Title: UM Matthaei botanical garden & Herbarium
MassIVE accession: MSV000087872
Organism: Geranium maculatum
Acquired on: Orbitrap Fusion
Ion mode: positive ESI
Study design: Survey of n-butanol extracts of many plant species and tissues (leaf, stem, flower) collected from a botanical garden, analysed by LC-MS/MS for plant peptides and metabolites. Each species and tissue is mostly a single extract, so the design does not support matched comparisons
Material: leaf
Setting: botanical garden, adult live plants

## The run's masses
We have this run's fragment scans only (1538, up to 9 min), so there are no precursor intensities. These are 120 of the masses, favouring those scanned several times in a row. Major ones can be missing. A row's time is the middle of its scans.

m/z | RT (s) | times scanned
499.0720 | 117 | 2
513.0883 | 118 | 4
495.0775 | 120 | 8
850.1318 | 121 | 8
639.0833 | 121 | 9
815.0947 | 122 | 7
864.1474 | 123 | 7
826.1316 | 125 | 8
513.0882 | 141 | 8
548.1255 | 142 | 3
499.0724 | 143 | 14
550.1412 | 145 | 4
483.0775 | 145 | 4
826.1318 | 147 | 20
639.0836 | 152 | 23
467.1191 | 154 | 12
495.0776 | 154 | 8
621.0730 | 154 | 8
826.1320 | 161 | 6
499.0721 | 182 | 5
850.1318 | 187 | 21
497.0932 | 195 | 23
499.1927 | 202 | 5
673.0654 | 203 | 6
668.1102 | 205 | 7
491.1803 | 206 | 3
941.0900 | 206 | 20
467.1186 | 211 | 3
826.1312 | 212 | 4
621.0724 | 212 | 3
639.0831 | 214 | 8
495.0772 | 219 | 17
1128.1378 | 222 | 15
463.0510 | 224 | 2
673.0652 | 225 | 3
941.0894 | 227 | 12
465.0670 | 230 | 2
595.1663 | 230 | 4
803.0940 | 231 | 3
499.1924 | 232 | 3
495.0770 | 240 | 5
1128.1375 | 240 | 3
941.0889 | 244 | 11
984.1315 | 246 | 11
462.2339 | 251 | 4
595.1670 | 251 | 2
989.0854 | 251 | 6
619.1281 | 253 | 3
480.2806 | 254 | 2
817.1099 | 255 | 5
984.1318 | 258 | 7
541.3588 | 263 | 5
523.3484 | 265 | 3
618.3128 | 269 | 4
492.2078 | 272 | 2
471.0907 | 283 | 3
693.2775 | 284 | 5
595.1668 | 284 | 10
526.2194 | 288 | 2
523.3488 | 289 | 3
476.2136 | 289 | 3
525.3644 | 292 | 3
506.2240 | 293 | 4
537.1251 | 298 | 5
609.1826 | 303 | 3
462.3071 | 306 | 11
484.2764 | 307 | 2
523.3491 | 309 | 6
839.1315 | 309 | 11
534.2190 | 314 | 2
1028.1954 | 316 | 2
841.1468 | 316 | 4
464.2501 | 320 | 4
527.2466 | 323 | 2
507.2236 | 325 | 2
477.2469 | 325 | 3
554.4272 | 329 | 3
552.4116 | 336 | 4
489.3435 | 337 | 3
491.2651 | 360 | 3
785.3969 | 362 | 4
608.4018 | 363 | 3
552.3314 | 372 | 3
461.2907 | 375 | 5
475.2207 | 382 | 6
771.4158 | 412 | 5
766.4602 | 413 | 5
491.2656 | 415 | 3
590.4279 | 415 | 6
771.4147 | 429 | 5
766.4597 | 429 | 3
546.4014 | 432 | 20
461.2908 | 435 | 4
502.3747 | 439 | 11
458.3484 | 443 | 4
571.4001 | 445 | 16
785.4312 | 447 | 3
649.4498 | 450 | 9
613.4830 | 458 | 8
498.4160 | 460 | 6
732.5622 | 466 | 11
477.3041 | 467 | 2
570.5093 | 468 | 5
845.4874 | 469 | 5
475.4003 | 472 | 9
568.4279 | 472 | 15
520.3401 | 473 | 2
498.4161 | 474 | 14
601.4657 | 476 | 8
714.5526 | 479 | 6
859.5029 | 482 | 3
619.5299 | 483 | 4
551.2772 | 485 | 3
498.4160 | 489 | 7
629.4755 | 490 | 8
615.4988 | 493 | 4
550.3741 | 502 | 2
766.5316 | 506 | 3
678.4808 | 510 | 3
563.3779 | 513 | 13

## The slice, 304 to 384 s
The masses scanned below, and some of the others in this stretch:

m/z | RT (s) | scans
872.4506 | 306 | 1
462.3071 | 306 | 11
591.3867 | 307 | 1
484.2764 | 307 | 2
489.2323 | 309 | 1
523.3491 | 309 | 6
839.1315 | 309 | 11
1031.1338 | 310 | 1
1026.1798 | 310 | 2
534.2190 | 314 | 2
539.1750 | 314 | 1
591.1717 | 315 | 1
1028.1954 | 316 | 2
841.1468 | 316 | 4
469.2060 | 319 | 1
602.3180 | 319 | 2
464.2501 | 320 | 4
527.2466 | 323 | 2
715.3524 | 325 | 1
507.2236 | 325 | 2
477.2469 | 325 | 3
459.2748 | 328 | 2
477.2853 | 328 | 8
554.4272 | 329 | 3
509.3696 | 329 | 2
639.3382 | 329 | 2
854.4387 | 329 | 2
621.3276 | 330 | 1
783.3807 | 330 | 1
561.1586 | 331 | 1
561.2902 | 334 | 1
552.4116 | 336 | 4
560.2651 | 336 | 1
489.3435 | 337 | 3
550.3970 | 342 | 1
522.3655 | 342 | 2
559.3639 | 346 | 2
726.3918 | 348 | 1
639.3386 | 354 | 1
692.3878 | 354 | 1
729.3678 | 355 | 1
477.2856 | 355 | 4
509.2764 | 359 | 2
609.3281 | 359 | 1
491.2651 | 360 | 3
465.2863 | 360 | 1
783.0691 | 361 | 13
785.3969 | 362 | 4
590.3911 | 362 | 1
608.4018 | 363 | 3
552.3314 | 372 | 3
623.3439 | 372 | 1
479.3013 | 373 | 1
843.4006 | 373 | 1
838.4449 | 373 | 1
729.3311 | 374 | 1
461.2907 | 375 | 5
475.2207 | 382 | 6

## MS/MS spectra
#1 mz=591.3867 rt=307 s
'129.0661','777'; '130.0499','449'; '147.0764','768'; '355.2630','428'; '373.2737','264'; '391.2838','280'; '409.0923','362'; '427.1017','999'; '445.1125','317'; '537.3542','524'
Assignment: Ion formula probably C34H55O8+. This scan alone may not settle the call. Much of the strong signal is not assigned to this ion.

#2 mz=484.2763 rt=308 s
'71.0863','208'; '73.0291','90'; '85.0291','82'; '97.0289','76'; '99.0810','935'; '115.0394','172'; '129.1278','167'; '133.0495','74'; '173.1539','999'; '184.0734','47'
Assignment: Ion C21H42NO11+, likely [M+NH4]+ of C21H38O11; structure open. Estimated probability 0.98. Class: Fatty Acyls.
Peak formulas, by exact mass: 71.0863 C5H11+ | 73.0291 C3H5O2+ | 85.0291 C4H5O2+ | 97.0289 C5H5O2+ | 99.0810 C6H11O+ | 115.0394 C5H7O3+ | 129.1278 C8H17O+ | 133.0495 C5H9O4+ | 173.1539 C10H21O2+

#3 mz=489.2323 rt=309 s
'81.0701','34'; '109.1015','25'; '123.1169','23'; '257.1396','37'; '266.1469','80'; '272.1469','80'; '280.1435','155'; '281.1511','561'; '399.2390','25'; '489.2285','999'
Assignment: Appears at about the same time as scan 2, and together they fit one molecule, C21H38O11, as [M+NH4]+ there and [M+Na]+ here. That would make the ion C21H38NaO11+.

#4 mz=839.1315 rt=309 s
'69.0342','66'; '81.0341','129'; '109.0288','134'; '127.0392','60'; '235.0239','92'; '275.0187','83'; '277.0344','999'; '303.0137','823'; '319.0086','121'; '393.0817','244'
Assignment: Ion formula C38H31O22+; adduct and structure open. Estimated probability 0.98. Class: Tannins.
Peak formulas, by exact mass: 69.0342 C4H5O+ | 81.0341 C5H5O+ | 109.0288 C6H5O2+ | 127.0392 C6H7O3+ | 235.0239 C11H7O6+ | 275.0187 C13H7O7+ | 277.0344 C13H9O7+ | 393.0817 C18H17O10+

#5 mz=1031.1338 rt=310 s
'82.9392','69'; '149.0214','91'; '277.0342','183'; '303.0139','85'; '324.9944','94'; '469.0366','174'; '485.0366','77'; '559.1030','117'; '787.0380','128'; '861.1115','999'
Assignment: Ion formula probably C45H36NaO27+. Estimated probability 0.80. Class: Tannins. Another ion of the same compound would help confirm this.
Peak formulas, by exact mass: 149.0214 C6H6NaO3+ | 277.0342 C13H9O7+

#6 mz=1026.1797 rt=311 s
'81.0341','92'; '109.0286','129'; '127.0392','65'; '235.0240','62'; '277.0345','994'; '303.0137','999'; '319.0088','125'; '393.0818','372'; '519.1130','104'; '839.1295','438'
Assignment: Ion formula probably C45H40NO27+. Estimated probability 0.81. Class: Tannins.
Peak formulas, by exact mass: 81.0341 C5H5O+ | 109.0286 C6H5O2+ | 127.0392 C6H7O3+ | 235.0240 C11H7O6+ | 277.0345 C13H9O7+ | 393.0818 C18H17O10+ | 519.1130 C24H23O13+ | 839.1295 C38H31O22+

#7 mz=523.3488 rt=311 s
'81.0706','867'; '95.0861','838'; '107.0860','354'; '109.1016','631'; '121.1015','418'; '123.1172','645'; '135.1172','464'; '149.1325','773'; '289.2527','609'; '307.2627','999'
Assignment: Candidate ion formulas, none certain: C27H47N4O6+, score 0.12. Small ions: 149.1325 C11H17+, 135.1172 C10H15+, 123.1172 C9H15+, 121.1015 C9H13+, 109.1016 C8H13+, 107.0860 C8H11+, 95.0861 C7H11+, 81.0706 C6H9+.

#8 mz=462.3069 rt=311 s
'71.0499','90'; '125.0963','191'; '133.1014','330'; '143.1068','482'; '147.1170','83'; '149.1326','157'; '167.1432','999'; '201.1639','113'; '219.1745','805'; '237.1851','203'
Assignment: Ion C23H44NO8+, likely [M+NH4]+ of C23H40O8; structure open. Estimated probability 0.81.
Peak formulas, by exact mass: 71.0499 C4H7O+ | 125.0963 C8H13O+ | 133.1014 C10H13+ | 143.1068 C8H15O2+ | 147.1170 C11H15+ | 149.1326 C11H17+ | 167.1432 C11H19O+ | 201.1639 C15H21+ | 219.1745 C15H23O+ | 237.1851 C15H25O2+

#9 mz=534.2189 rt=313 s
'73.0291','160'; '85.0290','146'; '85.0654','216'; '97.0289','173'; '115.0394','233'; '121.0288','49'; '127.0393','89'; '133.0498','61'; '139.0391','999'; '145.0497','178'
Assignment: Ion C23H36NO13+, likely [M+NH4]+ of C23H32O13; structure open. Estimated probability 0.99. Class: Fatty Acyls.
Peak formulas, by exact mass: 73.0291 C3H5O2+ | 85.0290 C4H5O2+ | 85.0654 C5H9O+ | 97.0289 C5H5O2+ | 115.0394 C5H7O3+ | 121.0288 C7H5O2+ | 127.0393 C6H7O3+ | 133.0498 C5H9O4+ | 139.0391 C7H7O3+ | 145.0497 C6H9O4+

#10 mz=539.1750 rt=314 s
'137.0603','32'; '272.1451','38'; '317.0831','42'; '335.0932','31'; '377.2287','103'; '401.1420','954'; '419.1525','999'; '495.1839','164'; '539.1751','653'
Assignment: Elutes with scan 9, and the two masses fit one molecule, C23H32O13, as [M+NH4]+ there and [M+Na]+ here. That would make the ion C23H32NaO13+.
Peak formulas, by exact mass: 317.0831 C11H18NaO9+ | 401.1420 C16H26NaO10+ | 419.1525 C16H28NaO11+ | 495.1839 C22H32NaO11+ (loss of CO2) | 539.1751 C23H32NaO13+ precursor

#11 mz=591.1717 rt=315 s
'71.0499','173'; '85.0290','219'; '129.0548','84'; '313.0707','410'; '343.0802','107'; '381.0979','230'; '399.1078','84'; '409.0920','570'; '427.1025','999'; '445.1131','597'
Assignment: Level 3: related to the [M+H]+ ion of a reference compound, CC1OC(c2c(O)cc3oc(-c4ccc(O)cc4)cc(=O)c3c2O)C(OC2OC(C)C(O)C(O)C2O)C(O)C1=O, with +CH2O (+30.0106 Da). Formula C28H30O14, [M+H]+. The link is tentative.
Peak formulas, by exact mass: 71.0499 C4H7O+ | 85.0290 C4H5O2+ | 129.0548 C6H9O3+ | 313.0707 C17H13O6+ | 343.0802 C18H15O7+ | 381.0979 C21H17O7+ | 399.1078 C21H19O8+ | 409.0920 C22H17O8+ | 427.1025 C22H19O9+ | 445.1131 C22H21O10+

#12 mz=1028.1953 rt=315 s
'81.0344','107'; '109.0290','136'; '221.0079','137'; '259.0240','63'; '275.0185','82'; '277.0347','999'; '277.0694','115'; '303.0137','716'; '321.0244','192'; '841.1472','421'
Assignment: Ion C45H42NO27+, likely [M+NH4]+ of C45H38O27; structure open. Estimated probability 0.86. Class: Tannins.
Peak formulas, by exact mass: 81.0344 C5H5O+ | 109.0290 C6H5O2+ | 259.0240 C13H7O6+ | 275.0185 C13H7O7+ | 277.0347 C13H9O7+ | 321.0244 C14H9O9+ | 841.1472 C38H33O22+
Structure candidates for C45H38O27 [M+NH4]+, most likely first: CCCCOC(=O)CC1C(=O)OC2C3COC(=O)c4cc(O)c(O)c(O)c4-c4c(cc(O)c(O)c4O)C(=O)OC2C(OC(=O)c2cc(O)c(O)c4c2C1C(O)C(=O)O4)C(OC(=O)c1cc(O)c(O)c(O)c1)O3 (in silico) 15% | none of these 85%

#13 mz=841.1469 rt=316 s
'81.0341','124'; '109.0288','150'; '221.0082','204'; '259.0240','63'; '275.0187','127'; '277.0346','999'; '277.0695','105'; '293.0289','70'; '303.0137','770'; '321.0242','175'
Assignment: Ion formula probably C38H33O22+. Estimated probability 0.64.
Peak formulas, by exact mass: 81.0341 C5H5O+ | 109.0288 C6H5O2+ | 259.0240 C13H7O6+ | 275.0187 C13H7O7+ | 277.0346 C13H9O7+ | 293.0289 C13H9O8+ | 321.0242 C14H9O9+

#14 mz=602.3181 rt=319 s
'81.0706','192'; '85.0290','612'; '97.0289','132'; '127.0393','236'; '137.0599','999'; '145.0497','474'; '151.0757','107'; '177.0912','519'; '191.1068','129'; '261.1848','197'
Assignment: Ion C29H48NO12+, likely [M+NH4]+ of C29H44O12; structure open. Estimated probability 0.92.
Peak formulas, by exact mass: 81.0706 C6H9+ | 85.0290 C4H5O2+ | 97.0289 C5H5O2+ | 127.0393 C6H7O3+ | 137.0599 C8H9O2+ | 145.0497 C6H9O4+ | 151.0757 C9H11O2+ | 177.0912 C11H13O2+ | 191.1068 C12H15O2+ | 261.1848 C17H25O2+

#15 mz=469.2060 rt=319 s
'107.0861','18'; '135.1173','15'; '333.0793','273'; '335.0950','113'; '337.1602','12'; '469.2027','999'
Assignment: Ion C21H34NaO10+, likely [M+Na]+ of C21H34O10; structure open. This scan alone may not settle the call. Estimated probability 0.82.
Peak formulas, by exact mass: 107.0861 C8H11+ | 135.1173 C10H15+ | 333.0793 C11H18NaO10+ | 335.0950 C11H20NaO10+ | 469.2027 C21H34NaO10+ precursor
Structure candidates for C21H34O10 [M+Na]+, most likely first: CC1(C)C2CC=C(COC3OC(COC4OC(CO)C(O)C4O)C(O)C(O)C3O)C1C2 8% | CC1(C)C2CC=C(COC3OC(COC4OCC(O)C(O)C4O)C(O)C(O)C3O)C1C2 6% | none of these 86%

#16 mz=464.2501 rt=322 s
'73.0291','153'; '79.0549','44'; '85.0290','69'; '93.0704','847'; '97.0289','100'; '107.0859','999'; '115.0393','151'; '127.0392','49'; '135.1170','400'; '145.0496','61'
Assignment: Comes out with scan 15, and the two masses fit one molecule, C21H34O10, as [M+Na]+ there and [M+NH4]+ here. C21H34O10, [M+NH4]+: CC1(C)C2CC=C(COC3OC(COC4OCC(O)(CO)C4O)C(O)C(O)C3O)C1C2 or an isomer (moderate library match). Alternative with the same formula: [(1S,5R)-6,6-Dimethylbicyclo[3.1.1]hept-2-en-2-yl]methyl 6-O-alpha-L-arabinopyranosyl-beta-D-glucopyranoside (CC1(C)C2CC=C(COC3OC(COC4OCC(O)C(O)C4O)C(O)C(O)C3O)C1C2). Class: Lipids and lipid-like molecules / Prenol lipids.
Peak formulas, by exact mass: 73.0291 C3H5O2+ | 79.0549 C6H7+ | 85.0290 C4H5O2+ | 93.0704 C7H9+ | 97.0289 C5H5O2+ | 107.0859 C8H11+ | 115.0393 C5H7O3+ | 127.0392 C6H7O3+ | 135.1170 C10H15+ | 145.0496 C6H9O4+

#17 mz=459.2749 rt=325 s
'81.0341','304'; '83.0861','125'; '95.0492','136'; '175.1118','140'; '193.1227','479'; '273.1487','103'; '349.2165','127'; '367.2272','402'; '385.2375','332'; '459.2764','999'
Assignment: Ion formula C27H39O6+; adduct and structure open. Estimated probability 0.96.
Peak formulas, by exact mass: 81.0341 C5H5O+ | 83.0861 C6H11+ | 95.0492 C6H7O+ | 175.1118 C12H15O+ | 193.1227 C12H17O2+ | 273.1487 C17H21O3+ | 349.2165 C24H29O2+ | 367.2272 C24H31O3+ (loss of C3H8O3) | 385.2375 C24H33O4+ (loss of C3H6O2) | 459.2764 C27H39O6+ precursor

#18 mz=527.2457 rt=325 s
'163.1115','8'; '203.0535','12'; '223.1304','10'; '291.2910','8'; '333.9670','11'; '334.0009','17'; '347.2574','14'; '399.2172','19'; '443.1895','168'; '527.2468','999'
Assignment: Ion formula C24H40NaO11+; adduct and structure open. This scan alone may not settle the call. Estimated probability 0.92.
Peak formulas, by exact mass: 163.1115 C11H15O+ | 203.0535 C6H12NaO6+ | 223.1304 C11H20NaO3+ | 527.2468 C24H40NaO11+ precursor

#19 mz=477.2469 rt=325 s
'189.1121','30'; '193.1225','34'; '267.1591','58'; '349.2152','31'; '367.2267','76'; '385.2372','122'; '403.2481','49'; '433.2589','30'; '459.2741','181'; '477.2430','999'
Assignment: Precursor loses CO2 to 433.2589, C2H2O3 to 403.2481.

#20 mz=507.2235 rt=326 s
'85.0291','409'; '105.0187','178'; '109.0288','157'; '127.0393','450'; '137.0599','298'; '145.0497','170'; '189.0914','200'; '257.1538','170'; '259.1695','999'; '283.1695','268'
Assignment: Ion C26H35O10+, likely [M+H]+ of C26H34O10; structure open. Estimated probability 0.80.
Peak formulas, by exact mass: 85.0291 C4H5O2+ | 105.0187 C3H5O4+ | 109.0288 C6H5O2+ | 127.0393 C6H7O3+ | 137.0599 C8H9O2+ | 145.0497 C6H9O4+ | 189.0914 C12H13O2+ | 257.1538 C17H21O2+ | 259.1695 C17H23O2+ | 283.1695 C19H23O2+

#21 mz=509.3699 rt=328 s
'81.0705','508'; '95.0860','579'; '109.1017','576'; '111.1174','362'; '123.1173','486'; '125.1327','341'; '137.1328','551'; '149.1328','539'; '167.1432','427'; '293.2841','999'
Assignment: Candidate ion formulas, none certain: C26H53O9+, score 0.34; C27H49N4O5+, score 0.16. Small ions: 167.1432 C11H19O+, 149.1328 C11H17+, 137.1328 C10H17+, 125.1327 C9H17+, 123.1173 C9H15+, 111.1174 C8H15+, 109.1017 C8H13+, 95.0860 C7H11+, 81.0705 C6H9+.

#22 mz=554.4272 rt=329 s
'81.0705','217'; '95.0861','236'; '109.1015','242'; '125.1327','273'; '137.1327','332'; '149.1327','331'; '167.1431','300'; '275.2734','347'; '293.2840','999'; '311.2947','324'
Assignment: Ion C28H60NO9+, likely [M+NH4]+ of C28H56O9; structure open. Estimated probability 0.80.
Peak formulas, by exact mass: 81.0705 C6H9+ | 95.0861 C7H11+ | 109.1015 C8H13+ | 125.1327 C9H17+ | 137.1327 C10H17+ | 149.1327 C11H17+ | 167.1431 C11H19O+ | 275.2734 C20H35+ | 293.2840 C20H37O+

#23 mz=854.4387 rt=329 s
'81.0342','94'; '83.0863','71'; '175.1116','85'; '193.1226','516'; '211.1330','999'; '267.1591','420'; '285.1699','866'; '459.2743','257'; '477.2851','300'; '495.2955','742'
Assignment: Ion formula probably C39H68NO19+. Estimated probability 0.68.
Peak formulas, by exact mass: 81.0342 C5H5O+ | 83.0863 C6H11+ | 175.1116 C12H15O+ | 193.1226 C12H17O2+ | 211.1330 C12H19O3+ | 267.1591 C15H23O4+ | 285.1699 C15H25O5+ | 459.2743 C27H39O6+ | 477.2851 C27H41O7+ | 495.2955 C27H43O8+

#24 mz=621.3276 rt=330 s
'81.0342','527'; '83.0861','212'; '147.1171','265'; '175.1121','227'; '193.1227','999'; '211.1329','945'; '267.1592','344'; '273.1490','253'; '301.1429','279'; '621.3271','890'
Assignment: Ion formula probably C33H49O11+. Estimated probability 0.77.
Peak formulas, by exact mass: 81.0342 C5H5O+ | 83.0861 C6H11+ | 147.1171 C11H15+ | 175.1121 C12H15O+ | 193.1227 C12H17O2+ | 211.1329 C12H19O3+ | 267.1592 C15H23O4+ | 273.1490 C17H21O3+ | 301.1429 C18H21O4+ | 621.3271 C33H49O11+ precursor

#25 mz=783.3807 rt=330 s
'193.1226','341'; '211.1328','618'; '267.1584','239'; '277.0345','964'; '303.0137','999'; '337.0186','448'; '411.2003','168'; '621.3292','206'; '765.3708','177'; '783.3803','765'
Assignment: Precursor loses H2O to 765.3708, C6H10O5 to 621.3292.

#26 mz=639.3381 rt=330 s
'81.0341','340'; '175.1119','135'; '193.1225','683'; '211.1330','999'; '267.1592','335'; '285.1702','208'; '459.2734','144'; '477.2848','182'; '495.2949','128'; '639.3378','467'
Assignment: Ion formula probably C33H51O12+. Another ion of the same compound would help confirm this. Estimated probability 0.70.
Peak formulas, by exact mass: 81.0341 C5H5O+ | 175.1119 C12H15O+ | 193.1225 C12H17O2+ | 211.1330 C12H19O3+ | 267.1592 C15H23O4+ | 285.1702 C15H25O5+ | 459.2734 C27H39O6+ | 477.2848 C27H41O7+ | 495.2949 C27H43O8+ | 639.3378 C33H51O12+ precursor

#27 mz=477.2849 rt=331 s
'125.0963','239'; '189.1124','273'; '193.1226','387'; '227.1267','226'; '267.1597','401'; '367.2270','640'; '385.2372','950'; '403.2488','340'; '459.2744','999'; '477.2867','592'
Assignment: Ion formula C27H41O7+; adduct and structure open. Estimated probability 0.99.
Peak formulas, by exact mass: 125.0963 C8H13O+ | 189.1124 C9H17O4+ | 193.1226 C12H17O2+ | 267.1597 C15H23O4+ | 367.2270 C24H31O3+ | 385.2372 C24H33O4+ (loss of C3H8O3) | 403.2488 C24H35O5+ (loss of C3H6O2) | 459.2744 C27H39O6+ (loss of H2O) | 477.2867 C27H41O7+ precursor

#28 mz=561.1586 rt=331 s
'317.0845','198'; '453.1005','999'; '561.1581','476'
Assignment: Ion C25H30NaO13+, likely [M+Na]+ of C25H30O13; structure open. Estimated probability 1.00.
Peak formulas, by exact mass: 317.0845 C11H18NaO9+ | 453.1005 C18H22NaO12+ | 561.1581 C25H30NaO13+ precursor

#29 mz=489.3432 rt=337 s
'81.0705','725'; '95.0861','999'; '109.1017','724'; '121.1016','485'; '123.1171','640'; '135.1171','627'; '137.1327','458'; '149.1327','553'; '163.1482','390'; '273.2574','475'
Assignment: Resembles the [M+H]+ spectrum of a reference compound (C=C1C(OC2OC(CO)C(O)C(O)C2O)CC2C(C)(C)C(O)CCC2(C)C1CCC(C)=CCO, m/z 485.3109); the precursor differs by +H4. So [M+H]+ of C26H48O8. The scaffold is a hypothesis.
Peak formulas, by exact mass: 81.0705 C6H9+ | 95.0861 C7H11+ | 109.1017 C8H13+ | 121.1016 C9H13+ | 123.1171 C9H15+ | 135.1171 C10H15+ | 137.1327 C10H17+ | 149.1327 C11H17+ | 163.1482 C12H19+

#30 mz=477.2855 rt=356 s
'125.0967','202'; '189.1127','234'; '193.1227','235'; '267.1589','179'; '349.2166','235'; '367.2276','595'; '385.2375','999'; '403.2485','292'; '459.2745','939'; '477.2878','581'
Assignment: Ion formula C27H41O7+; adduct and structure open. Estimated probability 0.99.
Peak formulas, by exact mass: 125.0967 C8H13O+ | 189.1127 C9H17O4+ | 193.1227 C12H17O2+ | 267.1589 C15H23O4+ | 349.2166 C24H29O2+ | 367.2276 C24H31O3+ | 385.2375 C24H33O4+ (loss of C3H8O3) | 403.2485 C24H35O5+ (loss of C3H6O2) | 459.2745 C27H39O6+ (loss of H2O) | 477.2878 C27H41O7+ precursor

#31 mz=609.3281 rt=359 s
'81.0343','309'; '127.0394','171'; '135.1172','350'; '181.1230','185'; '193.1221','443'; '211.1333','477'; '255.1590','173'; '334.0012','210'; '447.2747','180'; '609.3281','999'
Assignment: Ion formula C32H49O11+; adduct and structure open. Estimated probability 0.98.
Peak formulas, by exact mass: 81.0343 C5H5O+ | 127.0394 C6H7O3+ | 135.1172 C10H15+ | 181.1230 C11H17O2+ | 193.1221 C12H17O2+ | 211.1333 C12H19O3+ | 255.1590 C14H23O4+ | 447.2747 C26H39O6+ | 609.3281 C32H49O11+ precursor

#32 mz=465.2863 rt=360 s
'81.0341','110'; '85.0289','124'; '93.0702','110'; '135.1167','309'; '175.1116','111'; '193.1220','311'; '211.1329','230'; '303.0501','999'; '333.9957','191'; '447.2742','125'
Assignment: Small ions: 135.1167 C10H15+, 93.0702 C7H9+, 85.0289 C4H5O2+, 81.0341 C5H5O+.

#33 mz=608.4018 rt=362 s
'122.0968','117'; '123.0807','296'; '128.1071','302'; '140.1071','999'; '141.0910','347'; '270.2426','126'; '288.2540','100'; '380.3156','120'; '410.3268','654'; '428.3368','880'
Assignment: Precursor loses C6H12O6 to 428.3368. Small ions: 140.1071 C8H14NO+, 128.1071 C7H14NO+, 123.0807 C8H11O+, 122.0968 C8H12N+.

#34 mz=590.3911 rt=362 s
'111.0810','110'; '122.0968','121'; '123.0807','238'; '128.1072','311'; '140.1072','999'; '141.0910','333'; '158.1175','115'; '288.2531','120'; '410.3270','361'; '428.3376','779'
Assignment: Candidate ion formulas, none certain: C30H56NO10+, score 0.59. Assuming C30H56NO10+: peaks explained: 428.3376 C24H46NO5+, 410.3270 C24H44NO4+, 288.2531 C16H34NO3+, 158.1175 C8H16NO2+, 141.0910 C8H13O2+, 123.0807 C8H11O+, 111.0810 C7H11O+. Precursor loses C6H10O5 to 428.3376, C6H12O6 to 410.3270.

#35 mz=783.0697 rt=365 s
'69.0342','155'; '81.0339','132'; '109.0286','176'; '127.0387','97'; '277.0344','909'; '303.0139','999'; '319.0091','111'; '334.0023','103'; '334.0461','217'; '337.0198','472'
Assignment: Ion formula C34H23O22+; adduct and structure open. Estimated probability 0.99. Class: Tannins.
Peak formulas, by exact mass: 69.0342 C4H5O+ | 81.0339 C5H5O+ | 109.0286 C6H5O2+ | 127.0387 C6H7O3+ | 277.0344 C13H9O7+ | 334.0461 C19H10O6+• | 337.0198 C14H9O10+

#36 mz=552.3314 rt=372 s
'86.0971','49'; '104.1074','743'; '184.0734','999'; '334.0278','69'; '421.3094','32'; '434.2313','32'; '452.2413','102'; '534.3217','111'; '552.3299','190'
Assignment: Tentatively the lipid LPC 18:2;O2 (C26H50NO9P, [M+H]+). Estimated probability 0.89.
Peak formulas, by exact mass: 86.0971 C5H12N+ | 104.1074 C5H14NO+ | 184.0734 C5H15NO4P+ | 452.2413 C20H39NO8P+ | 534.3217 C26H49NO8P+ (loss of H2O) | 552.3299 C26H51NO9P+ precursor

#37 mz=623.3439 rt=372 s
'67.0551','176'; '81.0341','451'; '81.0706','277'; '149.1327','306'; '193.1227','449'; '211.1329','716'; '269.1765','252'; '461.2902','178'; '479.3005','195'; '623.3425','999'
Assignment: Ion formula probably C33H51O11+. Estimated probability 0.78.
Peak formulas, by exact mass: 67.0551 C5H7+ | 81.0341 C5H5O+ | 81.0706 C6H9+ | 149.1327 C11H17+ | 193.1227 C12H17O2+ | 211.1329 C12H19O3+ | 461.2902 C27H41O6+ | 479.3005 C27H43O7+ | 623.3425 C33H51O11+ precursor

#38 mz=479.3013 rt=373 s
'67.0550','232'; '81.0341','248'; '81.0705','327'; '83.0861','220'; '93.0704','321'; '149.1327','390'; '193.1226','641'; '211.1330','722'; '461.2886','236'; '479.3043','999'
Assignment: Candidate ion formulas, none certain: C27H43O7+, score 0.88; C28H39N4O3+, score 0.10. Assuming C27H43O7+: fragments: 461.2886 C27H41O6+, 211.1330 C12H19O3+, 193.1226 C12H17O2+, 149.1327 C11H17+, 93.0704 C7H9+, 83.0861 C6H11+, 81.0705 C6H9+, 81.0341 C5H5O+, 67.0550 C5H7+.

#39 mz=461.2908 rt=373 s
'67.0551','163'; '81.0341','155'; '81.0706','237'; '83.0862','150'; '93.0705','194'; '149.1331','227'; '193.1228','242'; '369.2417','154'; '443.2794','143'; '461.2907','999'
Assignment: Ion formula probably C27H41O6+. Estimated probability 0.81.
Peak formulas, by exact mass: 67.0551 C5H7+ | 81.0341 C5H5O+ | 81.0706 C6H9+ | 83.0862 C6H11+ | 93.0705 C7H9+ | 149.1331 C11H17+ | 193.1228 C12H17O2+ | 369.2417 C24H33O3+ (loss of C3H8O3) | 443.2794 C27H39O5+ (loss of H2O) | 461.2907 C27H41O6+ precursor

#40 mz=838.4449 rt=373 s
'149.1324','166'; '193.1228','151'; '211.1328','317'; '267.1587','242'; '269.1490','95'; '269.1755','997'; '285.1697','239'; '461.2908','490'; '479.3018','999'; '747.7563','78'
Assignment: Ion formula probably C39H68NO18+. Estimated probability 0.68.
Peak formulas, by exact mass: 149.1324 C11H17+ | 193.1228 C12H17O2+ | 211.1328 C12H19O3+ | 267.1587 C15H23O4+ | 269.1755 C15H25O4+ | 285.1697 C15H25O5+ | 461.2908 C27H41O6+ | 479.3018 C27H43O7+

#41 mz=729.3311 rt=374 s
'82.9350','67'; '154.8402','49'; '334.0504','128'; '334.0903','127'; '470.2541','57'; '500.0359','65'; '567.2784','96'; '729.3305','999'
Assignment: Ion formula probably C33H54NaO16+. Another ion of the same compound would help confirm this. Estimated probability 0.71.
Peak formulas, by exact mass: 334.0903 C13H18O10+• | 567.2784 C27H44NaO11+ | 729.3305 C33H54NaO16+ precursor

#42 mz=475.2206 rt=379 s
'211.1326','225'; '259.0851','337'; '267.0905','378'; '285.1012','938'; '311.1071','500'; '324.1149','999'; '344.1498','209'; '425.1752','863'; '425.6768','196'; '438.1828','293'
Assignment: Unassigned.

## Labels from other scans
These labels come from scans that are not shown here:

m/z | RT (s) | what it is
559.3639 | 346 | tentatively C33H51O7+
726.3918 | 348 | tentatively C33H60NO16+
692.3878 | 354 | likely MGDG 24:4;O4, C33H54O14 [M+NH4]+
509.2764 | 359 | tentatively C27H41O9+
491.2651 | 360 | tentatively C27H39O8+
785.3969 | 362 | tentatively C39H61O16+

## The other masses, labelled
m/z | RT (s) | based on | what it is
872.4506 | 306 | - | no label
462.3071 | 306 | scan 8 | probably C23H40O8 [M+NH4]+
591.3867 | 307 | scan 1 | tentatively C34H55O8+ (the spectrum may be mixed)
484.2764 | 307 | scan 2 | probably C21H38O11 [M+NH4]+
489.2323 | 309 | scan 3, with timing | probably [M+Na]+ of the molecule that gives 484.2764 (C21H38O11)
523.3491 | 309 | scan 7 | no label
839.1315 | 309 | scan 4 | C38H31O22+
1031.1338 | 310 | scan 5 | tentatively C45H36NaO27+
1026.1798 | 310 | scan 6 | tentatively C45H40NO27+
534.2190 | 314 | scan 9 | probably C23H32O13 [M+NH4]+
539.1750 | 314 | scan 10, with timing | probably [M+Na]+ of the molecule that gives 534.2190 (C23H32O13)
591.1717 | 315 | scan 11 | probably C28H30O14 [M+H]+
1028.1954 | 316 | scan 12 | probably C45H38O27 [M+NH4]+
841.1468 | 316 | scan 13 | tentatively C38H33O22+
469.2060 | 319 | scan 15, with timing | probably [M+Na]+ of the molecule that gives 464.2501 (C21H34O10)
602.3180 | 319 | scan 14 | probably C29H44O12 [M+NH4]+
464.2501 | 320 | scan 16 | tentatively CC1(C)C2CC=C(COC3OC(COC4OCC(O)(CO)C4O)C(O)C(O)C3O)C1C2 or an isomer, C21H34O10 [M+NH4]+
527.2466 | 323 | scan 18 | probably C24H40NaO11+
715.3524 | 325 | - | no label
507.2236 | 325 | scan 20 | probably C26H34O10 [M+H]+
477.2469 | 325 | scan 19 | no label
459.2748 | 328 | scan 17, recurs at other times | C27H39O6+ (perhaps background, or a peak's tail)
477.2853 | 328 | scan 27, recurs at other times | C27H41O7+ (perhaps background, or a peak's tail)
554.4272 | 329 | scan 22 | probably C28H56O9 [M+NH4]+
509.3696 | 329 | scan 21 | no label
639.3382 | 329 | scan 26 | tentatively C33H51O12+
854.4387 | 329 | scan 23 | tentatively C39H68NO19+
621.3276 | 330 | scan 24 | tentatively C33H49O11+
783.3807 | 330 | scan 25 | no label
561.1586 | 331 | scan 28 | probably C25H30O13 [M+Na]+
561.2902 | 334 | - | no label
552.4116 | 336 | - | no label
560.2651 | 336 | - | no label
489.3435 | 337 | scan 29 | probably C26H48O8 [M+H]+
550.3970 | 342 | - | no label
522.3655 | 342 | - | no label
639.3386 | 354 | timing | probably [M+H-2H2O]+ of the molecule that gives 692.3878 (likely MGDG 24:4;O4)
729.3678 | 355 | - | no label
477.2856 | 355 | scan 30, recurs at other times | C27H41O7+ (perhaps background, or a peak's tail)
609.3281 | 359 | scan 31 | C32H49O11+
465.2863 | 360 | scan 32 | no label
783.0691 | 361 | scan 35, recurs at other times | C34H23O22+ (perhaps background, or a peak's tail)
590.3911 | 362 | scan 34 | no label
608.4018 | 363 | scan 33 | no label
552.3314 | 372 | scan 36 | tentatively LPC 18:2;O2, C26H50NO9P [M+H]+
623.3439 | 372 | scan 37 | tentatively C33H51O11+
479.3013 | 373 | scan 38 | no label
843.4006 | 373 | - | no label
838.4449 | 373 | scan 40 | tentatively C39H68NO18+
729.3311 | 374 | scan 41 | tentatively C33H54NaO16+
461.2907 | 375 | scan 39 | tentatively C27H41O6+
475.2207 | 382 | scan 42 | no label

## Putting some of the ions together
- At 307 s, 2 masses probably come from one molecule, C21H38O11: 484.2764 [M+NH4]+ and 489.2323 [M+Na]+.
- At 314 s, 2 masses probably come from one molecule, C23H32O13: 534.2190 [M+NH4]+ and 539.1750 [M+Na]+.
- At 320 s, 2 masses probably come from one molecule, tentatively CC1(C)C2CC=C(COC3OC(COC4OCC(O)(CO)C4O)C(O)C(O)C3O)C1C2 or an isomer (C21H34O10): 464.2501 [M+NH4]+ and 469.2060 [M+Na]+.
- At 354 s, 2 masses probably come from one molecule, likely MGDG 24:4;O4 (C33H54O14): 692.3878 [M+NH4]+ and 639.3386 [M+H-2H2O]+.